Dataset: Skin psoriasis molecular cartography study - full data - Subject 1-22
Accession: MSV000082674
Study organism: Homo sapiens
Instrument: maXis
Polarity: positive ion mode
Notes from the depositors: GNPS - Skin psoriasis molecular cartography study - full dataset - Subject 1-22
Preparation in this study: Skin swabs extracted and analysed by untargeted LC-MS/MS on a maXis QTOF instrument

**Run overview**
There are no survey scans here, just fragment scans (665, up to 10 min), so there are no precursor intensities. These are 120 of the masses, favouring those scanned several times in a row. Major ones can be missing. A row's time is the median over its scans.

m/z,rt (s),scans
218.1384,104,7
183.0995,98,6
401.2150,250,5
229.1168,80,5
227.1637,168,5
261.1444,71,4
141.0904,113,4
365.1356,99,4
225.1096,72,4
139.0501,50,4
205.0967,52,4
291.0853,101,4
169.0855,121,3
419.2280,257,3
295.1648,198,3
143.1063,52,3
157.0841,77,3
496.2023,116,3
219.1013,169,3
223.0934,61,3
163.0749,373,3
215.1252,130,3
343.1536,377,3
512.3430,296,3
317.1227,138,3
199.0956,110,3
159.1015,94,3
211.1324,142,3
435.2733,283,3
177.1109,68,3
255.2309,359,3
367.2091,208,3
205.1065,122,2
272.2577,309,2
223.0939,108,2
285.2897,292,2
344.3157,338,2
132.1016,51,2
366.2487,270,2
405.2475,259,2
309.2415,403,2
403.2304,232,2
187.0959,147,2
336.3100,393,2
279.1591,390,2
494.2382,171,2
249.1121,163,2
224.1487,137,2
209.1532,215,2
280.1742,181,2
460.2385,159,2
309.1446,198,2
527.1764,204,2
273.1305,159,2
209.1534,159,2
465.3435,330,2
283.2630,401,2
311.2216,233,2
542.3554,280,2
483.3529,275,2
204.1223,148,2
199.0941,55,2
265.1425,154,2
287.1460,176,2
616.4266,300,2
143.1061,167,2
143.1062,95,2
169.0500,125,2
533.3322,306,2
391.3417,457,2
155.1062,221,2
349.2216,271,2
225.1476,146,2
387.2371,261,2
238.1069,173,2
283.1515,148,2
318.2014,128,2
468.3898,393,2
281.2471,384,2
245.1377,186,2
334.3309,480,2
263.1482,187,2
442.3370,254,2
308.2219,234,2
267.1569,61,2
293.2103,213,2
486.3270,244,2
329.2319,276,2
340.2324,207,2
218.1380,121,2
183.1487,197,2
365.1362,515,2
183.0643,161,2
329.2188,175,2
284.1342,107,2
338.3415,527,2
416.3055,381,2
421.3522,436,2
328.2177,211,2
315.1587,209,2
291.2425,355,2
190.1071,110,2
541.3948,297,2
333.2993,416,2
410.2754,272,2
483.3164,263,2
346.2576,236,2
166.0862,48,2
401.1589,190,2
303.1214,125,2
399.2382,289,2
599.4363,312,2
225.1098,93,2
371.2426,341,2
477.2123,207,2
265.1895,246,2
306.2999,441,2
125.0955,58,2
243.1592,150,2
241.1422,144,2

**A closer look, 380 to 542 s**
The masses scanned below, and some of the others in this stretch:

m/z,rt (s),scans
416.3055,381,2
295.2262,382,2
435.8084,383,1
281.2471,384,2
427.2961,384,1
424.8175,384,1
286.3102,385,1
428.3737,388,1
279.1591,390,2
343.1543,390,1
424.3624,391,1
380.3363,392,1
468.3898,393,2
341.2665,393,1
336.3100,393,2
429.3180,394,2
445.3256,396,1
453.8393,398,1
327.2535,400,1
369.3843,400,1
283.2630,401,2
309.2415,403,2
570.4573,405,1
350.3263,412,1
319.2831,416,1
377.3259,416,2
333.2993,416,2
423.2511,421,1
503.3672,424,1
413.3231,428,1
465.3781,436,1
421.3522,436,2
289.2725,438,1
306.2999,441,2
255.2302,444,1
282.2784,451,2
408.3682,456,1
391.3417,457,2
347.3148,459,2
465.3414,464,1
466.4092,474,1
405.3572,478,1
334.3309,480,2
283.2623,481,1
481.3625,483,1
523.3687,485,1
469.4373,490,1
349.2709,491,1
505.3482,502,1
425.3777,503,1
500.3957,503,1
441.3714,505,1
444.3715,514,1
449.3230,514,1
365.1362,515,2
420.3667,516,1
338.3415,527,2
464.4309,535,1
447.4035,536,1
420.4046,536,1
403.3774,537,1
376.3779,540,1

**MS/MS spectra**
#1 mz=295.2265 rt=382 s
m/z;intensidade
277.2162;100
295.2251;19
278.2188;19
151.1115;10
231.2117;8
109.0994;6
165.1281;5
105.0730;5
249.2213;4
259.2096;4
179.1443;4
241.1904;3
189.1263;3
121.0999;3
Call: C18H31O3+; most likely C18H30O3 as [M+H]+. No structure assigned. Confidence 0.93.
Fragment ions:
295.2251 precursor
277.2162 C18H29O2+ loss of H2O
249.2213 C17H29O+ loss of CH2O2
231.2117 C17H27+ loss of CH2O2 + H2O
165.1281 C11H17O+
151.1115 C10H15O+

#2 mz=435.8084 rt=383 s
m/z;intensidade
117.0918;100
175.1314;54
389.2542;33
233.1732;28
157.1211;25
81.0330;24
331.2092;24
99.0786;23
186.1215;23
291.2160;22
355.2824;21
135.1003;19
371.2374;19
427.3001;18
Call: Fragments with one fitting formula: 135.1003 C6H15O3+, 117.0918 C6H13O2+.

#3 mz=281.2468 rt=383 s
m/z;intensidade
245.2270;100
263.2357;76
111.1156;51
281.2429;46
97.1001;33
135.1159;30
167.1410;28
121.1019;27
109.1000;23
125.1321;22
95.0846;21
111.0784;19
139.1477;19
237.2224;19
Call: C18H33O2+; most likely C18H32O2 as [M+H]+. No structure assigned. Confidence 0.76.
Fragment ions:
263.2357 C18H31O+ loss of H2O
245.2270 C18H29+ loss of 2 H2O
237.2224 C16H29O+ loss of C2H4O
139.1477 C10H19+
135.1159 C10H15+
125.1321 C9H17+
121.1019 C9H13+
111.1156 C8H15+
109.1000 C8H13+
97.1001 C7H13+
95.0846 C7H11+

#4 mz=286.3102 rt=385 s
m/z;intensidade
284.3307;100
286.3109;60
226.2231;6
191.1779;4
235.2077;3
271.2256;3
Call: Tentative composition C18H40NO+. This scan alone may not settle the call.

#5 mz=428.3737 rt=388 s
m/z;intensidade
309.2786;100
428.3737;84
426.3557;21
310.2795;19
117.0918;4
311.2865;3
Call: [M]+ of C25H50NO4; a weak lead is CCCCCCCCC=CCCCCCCCC(=O)OCC[N+](C)(CCO)CCO or something close to it. Confidence 0.57.
Fragment ions:
428.3737 precursor
309.2786 C20H37O2+
117.0918 C6H13O2+

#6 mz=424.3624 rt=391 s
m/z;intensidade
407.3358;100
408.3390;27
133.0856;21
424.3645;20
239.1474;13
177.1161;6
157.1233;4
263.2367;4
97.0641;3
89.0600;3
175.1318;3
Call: [M+NH4]+ of C22H46O6; probably Laureth-5, CCCCCCCCCCCCOCCOCCOCCOCCOCCO or a near isomer. Confidence 0.78. Likely class: Organooxygen compounds.
Fragment ions:
424.3645 precursor
407.3358 C22H47O6+ loss of NH3
239.1474 C10H23O6+

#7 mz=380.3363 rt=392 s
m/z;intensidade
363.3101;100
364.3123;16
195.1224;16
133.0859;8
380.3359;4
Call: [M+NH4]+ of C20H42O5; probably 3,6,9,12-Tetraoxatetracosan-1-ol, CCCCCCCCCCCCOCCOCCOCCOCCO or a near isomer. This scan alone may not settle the call. Confidence 0.77.
Fragment ions:
380.3359 precursor
363.3101 C20H43O5+ loss of NH3
195.1224 C8H19O5+

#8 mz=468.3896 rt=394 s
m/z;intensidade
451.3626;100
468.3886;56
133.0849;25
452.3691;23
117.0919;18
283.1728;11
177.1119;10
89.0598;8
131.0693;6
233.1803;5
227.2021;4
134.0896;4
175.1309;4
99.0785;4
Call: [M+NH4]+ of C24H50O7; a weak lead is Hexaethylene glycol monododecyl ether, CCCCCCCCCCCCOCCOCCOCCOCCOCCOCCO or something close to it. Confidence 0.67. Likely class: Organooxygen compounds.
Fragment ions:
468.3886 precursor
451.3626 C24H51O7+ loss of NH3
283.1728 C12H27O7+
131.0693 C6H11O3+
117.0919 C6H13O2+

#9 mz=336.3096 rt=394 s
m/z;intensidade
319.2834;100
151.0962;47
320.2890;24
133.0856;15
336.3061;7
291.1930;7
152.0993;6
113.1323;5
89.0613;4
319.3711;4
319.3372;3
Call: [M+NH4]+ of C18H38O4; probably Triethylene Glycol Monododecyl Ether, CCCCCCCCCCCCOCCOCCOCCO or a near isomer. Confidence 0.78. Likely class: Organooxygen compounds.
Fragment ions:
336.3061 precursor
319.2834 C18H39O4+ loss of NH3
151.0962 C6H15O4+
113.1323 C8H17+

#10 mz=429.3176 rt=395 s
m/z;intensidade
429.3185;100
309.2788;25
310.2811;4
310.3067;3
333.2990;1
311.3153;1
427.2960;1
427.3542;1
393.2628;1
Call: Comes out with scan 6, and the two masses fit one molecule, C22H46O6, as [M+NH4]+ there and [M+Na]+ here. From this scan alone: Tentative composition C24H45O6+. This scan alone may not settle the call. Confidence 0.71.
Fragment ions:
429.3185 precursor
333.2990 C19H41O4+ loss of C5H4O2
309.2788 C20H37O2+

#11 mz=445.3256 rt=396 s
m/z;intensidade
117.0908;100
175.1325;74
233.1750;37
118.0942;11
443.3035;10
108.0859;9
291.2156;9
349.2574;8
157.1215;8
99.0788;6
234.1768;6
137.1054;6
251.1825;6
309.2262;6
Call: Formula candidates: C23H45N2O6+, score 0.17.

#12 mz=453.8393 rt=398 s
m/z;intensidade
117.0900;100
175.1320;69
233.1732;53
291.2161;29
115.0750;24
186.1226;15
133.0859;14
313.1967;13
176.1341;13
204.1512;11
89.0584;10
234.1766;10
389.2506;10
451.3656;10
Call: Fragments with one fitting formula: 89.0584 C4H9O2+.

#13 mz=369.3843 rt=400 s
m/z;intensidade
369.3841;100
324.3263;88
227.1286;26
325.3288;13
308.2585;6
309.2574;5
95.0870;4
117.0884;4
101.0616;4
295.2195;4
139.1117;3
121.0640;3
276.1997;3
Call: C23H49N2O+; most likely C23H48N2O as [M+H]+. No structure assigned. Confidence 0.87.
Candidates for C23H48N2O [M+H]+, with the chance of each:
Stearamidopropyl dimethylamine, CCCCCCCCCCCCCCCCCC(=O)NCCCN(C)C: 0.32
N-[3-(dimethylamino)propyl]-16-methylheptadecanamide, CC(C)CCCCCCCCCCCCCCC(=O)NCCCN(C)C: 0.15
N-[1-(dimethylamino)propan-2-yl]octadecanamide, CCCCCCCCCCCCCCCCCC(=O)NC(C)CN(C)C: 0.04
not listed: 0.49
Fragment ions:
369.3841 precursor
324.3263 C21H42NO+ loss of C2H7N

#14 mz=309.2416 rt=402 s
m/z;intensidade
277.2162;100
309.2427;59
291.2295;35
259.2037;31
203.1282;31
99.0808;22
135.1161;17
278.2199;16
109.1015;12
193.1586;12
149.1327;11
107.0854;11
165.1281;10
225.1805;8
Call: Ion formula C19H33O3+; adduct and structure open. Confidence 0.98. Likely class: Fatty Acyls.
Fragment ions:
309.2427 precursor
291.2295 C19H31O2+ loss of H2O
277.2162 C18H29O2+ loss of CH4O
259.2037 C18H27O+
193.1586 C13H21O+
165.1281 C11H17O+
149.1327 C11H17+
135.1161 C10H15+
109.1015 C8H13+
107.0854 C8H11+
99.0808 C6H11O+

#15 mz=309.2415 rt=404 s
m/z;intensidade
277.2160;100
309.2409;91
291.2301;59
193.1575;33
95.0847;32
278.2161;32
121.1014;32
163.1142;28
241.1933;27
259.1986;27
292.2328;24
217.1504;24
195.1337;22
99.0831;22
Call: Ion formula C19H33O3+; adduct and structure open.

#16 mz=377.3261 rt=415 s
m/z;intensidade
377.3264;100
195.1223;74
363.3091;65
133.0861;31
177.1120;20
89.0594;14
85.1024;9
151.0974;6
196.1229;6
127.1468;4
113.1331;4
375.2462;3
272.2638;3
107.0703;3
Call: C21H45O5+; most likely C21H44O5 as [M+H]+. No structure assigned. Confidence 0.95. Likely class: Organooxygen compounds.
Fragment ions:
377.3264 precursor
363.3091 C20H43O5+ loss of CH2
195.1223 C8H19O5+
151.0974 C6H15O4+
127.1468 C9H19+
113.1331 C8H17+

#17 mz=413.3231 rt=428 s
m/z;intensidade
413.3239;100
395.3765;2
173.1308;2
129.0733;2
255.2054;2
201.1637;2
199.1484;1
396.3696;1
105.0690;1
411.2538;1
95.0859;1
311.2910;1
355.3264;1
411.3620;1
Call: Tentative composition C22H46NaO5+. Another ion of the same compound would help confirm this.

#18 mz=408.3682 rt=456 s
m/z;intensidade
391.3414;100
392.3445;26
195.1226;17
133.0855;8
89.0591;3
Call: [M+NH4]+ of C22H46O5; a weak lead is 2-[2-[2-(2-tetradecoxyethoxy)ethoxy]ethoxy]ethanol, CCCCCCCCCCCCCCOCCOCCOCCOCCO or something close to it. Confidence 0.62.
Fragment ions:
391.3414 C22H47O5+ loss of NH3
195.1226 C8H19O5+

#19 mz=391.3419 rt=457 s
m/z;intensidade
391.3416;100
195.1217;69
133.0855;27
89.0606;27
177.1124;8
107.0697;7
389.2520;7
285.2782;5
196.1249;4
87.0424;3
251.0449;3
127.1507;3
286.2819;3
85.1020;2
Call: Appears at about the same time as scan 18, and together they fit one molecule, C22H46O5, as [M+NH4]+ there and [M+H]+ here. That would make the ion C22H47O5+.
Candidates for C22H46O5 [M+H]+, with the chance of each:
2-[2-[2-(2-tetradecoxyethoxy)ethoxy]ethoxy]ethanol, CCCCCCCCCCCCCCOCCOCCOCCOCCO: 0.48
not listed: 0.52
Fragment ions:
391.3416 precursor
285.2782 C18H37O2+
195.1217 C8H19O5+
107.0697 C4H11O3+

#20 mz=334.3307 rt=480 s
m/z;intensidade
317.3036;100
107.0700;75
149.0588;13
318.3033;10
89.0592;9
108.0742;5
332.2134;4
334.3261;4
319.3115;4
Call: C19H44NO3+; most likely C19H40O3 as [M+NH4]+. No structure assigned. Confidence 0.94.
Fragment ions:
317.3036 C19H41O3+ loss of NH3
107.0700 C4H11O3+

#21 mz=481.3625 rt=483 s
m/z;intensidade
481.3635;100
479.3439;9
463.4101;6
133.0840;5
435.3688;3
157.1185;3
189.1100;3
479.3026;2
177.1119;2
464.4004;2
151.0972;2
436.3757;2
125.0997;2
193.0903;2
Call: Unknown.

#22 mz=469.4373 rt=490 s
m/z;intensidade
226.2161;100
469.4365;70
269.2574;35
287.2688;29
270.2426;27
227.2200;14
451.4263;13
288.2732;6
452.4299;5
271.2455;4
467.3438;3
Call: [M+H]+ of C28H56N2O3; probably N-[2-[dodecanoyl(2-hydroxyethyl)amino]ethyl]dodecanamide, CCCCCCCCCCCC(=O)NCCN(CCO)C(=O)CCCCCCCCCCC or a near isomer. Confidence 0.72. Likely class: Fatty Acyls.
Fragment ions:
469.4365 precursor
451.4263 C28H55N2O2+ loss of H2O
287.2688 C16H35N2O2+
270.2426 C16H32NO2+
269.2574 C16H33N2O+
226.2161 C14H28NO+

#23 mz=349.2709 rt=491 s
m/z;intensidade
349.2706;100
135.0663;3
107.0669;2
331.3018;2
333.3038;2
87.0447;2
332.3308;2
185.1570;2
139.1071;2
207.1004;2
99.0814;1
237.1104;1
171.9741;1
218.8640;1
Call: Fragments with one fitting formula: 99.0814 C6H11O+, 87.0447 C4H7O2+.

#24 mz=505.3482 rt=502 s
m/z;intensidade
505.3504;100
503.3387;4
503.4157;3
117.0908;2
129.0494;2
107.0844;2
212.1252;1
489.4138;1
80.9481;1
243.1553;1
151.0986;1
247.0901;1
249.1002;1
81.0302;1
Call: Tentative composition C28H50NaO6+. Another ion of the same compound would help confirm this.

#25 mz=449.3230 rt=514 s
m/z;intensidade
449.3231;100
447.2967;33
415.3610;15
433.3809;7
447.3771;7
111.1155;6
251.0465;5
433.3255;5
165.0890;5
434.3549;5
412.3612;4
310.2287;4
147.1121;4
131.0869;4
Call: Ion formula C25H46NaO5+; adduct and structure open. Another ion of the same compound would help confirm this.

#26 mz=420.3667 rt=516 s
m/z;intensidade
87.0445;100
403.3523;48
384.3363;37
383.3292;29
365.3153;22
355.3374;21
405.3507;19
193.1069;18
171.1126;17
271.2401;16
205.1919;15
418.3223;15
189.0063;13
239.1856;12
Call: Fragments with one fitting formula: 87.0445 C4H7O2+.

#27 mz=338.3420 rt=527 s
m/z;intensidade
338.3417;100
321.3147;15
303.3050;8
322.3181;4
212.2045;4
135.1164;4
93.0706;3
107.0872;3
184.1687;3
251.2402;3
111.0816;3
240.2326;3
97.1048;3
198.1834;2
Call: [M+H]+ of FA 22:1 amide, C22H43NO. Confidence 0.92.
Fragment ions:
338.3417 precursor
321.3147 C22H41O+ loss of NH3
303.3050 C22H39+ loss of H2O + NH3
240.2326 C15H30NO+ loss of C7H14
198.1834 C12H24NO+
184.1687 C11H22NO+
135.1164 C10H15+
93.0706 C7H9+

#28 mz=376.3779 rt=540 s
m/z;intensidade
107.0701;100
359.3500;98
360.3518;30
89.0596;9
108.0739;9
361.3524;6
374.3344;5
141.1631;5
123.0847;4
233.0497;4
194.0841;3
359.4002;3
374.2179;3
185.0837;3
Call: Mass differences fit NH3 to 359.3500. Fragments with one fitting formula: 107.0701 C4H11O3+, 89.0596 C4H9O2+.

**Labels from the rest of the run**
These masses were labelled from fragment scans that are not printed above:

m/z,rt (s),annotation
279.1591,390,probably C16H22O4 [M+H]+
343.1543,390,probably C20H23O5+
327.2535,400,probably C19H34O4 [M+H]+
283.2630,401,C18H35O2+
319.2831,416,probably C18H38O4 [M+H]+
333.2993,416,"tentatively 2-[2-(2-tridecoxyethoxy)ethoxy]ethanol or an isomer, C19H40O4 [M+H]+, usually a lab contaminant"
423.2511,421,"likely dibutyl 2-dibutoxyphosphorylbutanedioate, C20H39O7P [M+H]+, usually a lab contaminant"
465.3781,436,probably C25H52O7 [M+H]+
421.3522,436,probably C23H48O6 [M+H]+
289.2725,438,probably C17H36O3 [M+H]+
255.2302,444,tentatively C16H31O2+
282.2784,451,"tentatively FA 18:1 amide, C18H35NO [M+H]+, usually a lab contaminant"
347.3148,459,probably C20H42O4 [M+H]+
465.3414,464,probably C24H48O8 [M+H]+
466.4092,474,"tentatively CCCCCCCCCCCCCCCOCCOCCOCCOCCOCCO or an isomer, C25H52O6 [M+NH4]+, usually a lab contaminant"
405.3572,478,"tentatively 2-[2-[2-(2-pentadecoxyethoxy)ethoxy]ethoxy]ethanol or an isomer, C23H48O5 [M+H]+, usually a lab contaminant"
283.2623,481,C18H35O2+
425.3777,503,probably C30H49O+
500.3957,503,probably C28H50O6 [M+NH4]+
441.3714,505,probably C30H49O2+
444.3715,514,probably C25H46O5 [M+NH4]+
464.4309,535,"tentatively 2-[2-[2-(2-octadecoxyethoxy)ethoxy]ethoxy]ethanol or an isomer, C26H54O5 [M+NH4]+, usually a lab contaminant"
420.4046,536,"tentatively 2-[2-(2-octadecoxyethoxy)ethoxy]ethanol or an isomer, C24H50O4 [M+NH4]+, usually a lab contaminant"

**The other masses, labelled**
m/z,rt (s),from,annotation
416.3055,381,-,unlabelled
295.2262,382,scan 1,probably C18H30O3 [M+H]+
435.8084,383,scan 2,unlabelled
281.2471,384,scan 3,probably C18H32O2 [M+H]+
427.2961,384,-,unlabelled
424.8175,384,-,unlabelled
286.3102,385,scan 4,tentatively C18H40NO+
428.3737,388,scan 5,"tentatively CCCCCCCCC=CCCCCCCCC(=O)OCC[N+](C)(CCO)CCO or an isomer, C25H50NO4 [M]+, usually a lab contaminant"
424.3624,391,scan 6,"likely Laureth-5 or an isomer, C22H46O6 [M+NH4]+, usually a lab contaminant"
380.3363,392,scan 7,"likely 3,6,9,12-Tetraoxatetracosan-1-ol or an isomer, C20H42O5 [M+NH4]+, usually a lab contaminant"
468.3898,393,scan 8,"tentatively Hexaethylene glycol monododecyl ether or an isomer, C24H50O7 [M+NH4]+, usually a lab contaminant"
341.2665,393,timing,"probably [M+Na]+ of the molecule that gives 336.3100 (likely Triethylene Glycol Monododecyl Ether or an isomer), usually a lab contaminant"
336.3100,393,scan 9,"likely Triethylene Glycol Monododecyl Ether or an isomer, C18H38O4 [M+NH4]+, usually a lab contaminant"
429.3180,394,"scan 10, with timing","tentatively C24H45O6+, though it may just be [M+Na]+ of the molecule that gives 424.3624 (likely Laureth-5 or an isomer), usually a lab contaminant"
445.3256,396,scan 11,unlabelled
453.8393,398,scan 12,unlabelled
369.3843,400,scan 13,probably C23H48N2O [M+H]+
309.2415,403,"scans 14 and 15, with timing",probably [M+H-H2O]+ of the molecule that gives 327.2535 (C19H34O4)
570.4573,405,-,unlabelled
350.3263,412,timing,"probably [M+NH4]+ of the molecule that gives 333.2993 (tentatively 2-[2-(2-tridecoxyethoxy)ethoxy]ethanol or an isomer), usually a lab contaminant"
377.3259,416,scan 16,probably C21H44O5 [M+H]+
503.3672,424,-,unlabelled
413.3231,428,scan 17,tentatively C22H46NaO5+
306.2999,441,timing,probably [M+NH4]+ of the molecule that gives 289.2725 (C17H36O3)
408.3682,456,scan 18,"tentatively 2-[2-[2-(2-tetradecoxyethoxy)ethoxy]ethoxy]ethanol or an isomer, C22H46O5 [M+NH4]+, usually a lab contaminant"
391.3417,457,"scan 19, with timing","probably [M+H]+ of the molecule that gives 408.3682 (C22H46O5), usually a lab contaminant"
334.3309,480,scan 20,probably C19H40O3 [M+NH4]+
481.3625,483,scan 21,unlabelled
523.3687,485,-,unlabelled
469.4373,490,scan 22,"likely N-[2-[dodecanoyl(2-hydroxyethyl)amino]ethyl]dodecanamide or an isomer, C28H56N2O3 [M+H]+, usually a lab contaminant"
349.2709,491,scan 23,unlabelled
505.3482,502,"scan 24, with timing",probably [M+Na]+ of the molecule that gives 500.3957 (C28H50O6)
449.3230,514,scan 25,probably C25H46NaO5+
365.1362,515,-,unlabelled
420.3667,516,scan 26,unlabelled
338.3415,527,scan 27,"FA 22:1 amide, C22H43NO [M+H]+, usually a lab contaminant"
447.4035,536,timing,"probably [M+H]+ of the molecule that gives 464.4309 (C26H54O5), usually a lab contaminant"
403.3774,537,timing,"probably [M+H]+ of the molecule that gives 420.4046 (tentatively 2-[2-(2-octadecoxyethoxy)ethoxy]ethanol or an isomer), usually a lab contaminant"
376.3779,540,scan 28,unlabelled

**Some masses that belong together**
- At 393 s, 2 masses probably come from one molecule, likely Triethylene Glycol Monododecyl Ether or an isomer (C18H38O4), usually a lab contaminant: 336.3100 [M+NH4]+ and 341.2665 [M+Na]+.
- At 400 s, 2 masses probably come from one molecule, C19H34O4: 327.2535 [M+H]+ and 309.2415 [M+H-H2O]+.
- At 416 s, 2 masses probably come from one molecule, tentatively 2-[2-(2-tridecoxyethoxy)ethoxy]ethanol or an isomer (C19H40O4), usually a lab contaminant: 333.2993 [M+H]+ and 350.3263 [M+NH4]+.
- At 438 s, 2 masses probably come from one molecule, C17H36O3: 289.2725 [M+H]+ and 306.2999 [M+NH4]+.
- At 456 s, 2 masses probably come from one molecule, tentatively 2-[2-[2-(2-tetradecoxyethoxy)ethoxy]ethoxy]ethanol or an isomer (C22H46O5), usually a lab contaminant: 408.3682 [M+NH4]+ and 391.3417 [M+H]+.
- At 503 s, 2 masses probably come from one molecule, C28H50O6: 500.3957 [M+NH4]+ and 505.3482 [M+Na]+.
- At 535 s, 2 masses probably come from one molecule, tentatively 2-[2-[2-(2-octadecoxyethoxy)ethoxy]ethoxy]ethanol or an isomer (C26H54O5), usually a lab contaminant: 464.4309 [M+NH4]+ and 447.4035 [M+H]+.
- At 536 s, 2 masses probably come from one molecule, tentatively 2-[2-(2-octadecoxyethoxy)ethoxy]ethanol or an isomer (C24H50O4), usually a lab contaminant: 420.4046 [M+NH4]+ and 403.3774 [M+H]+.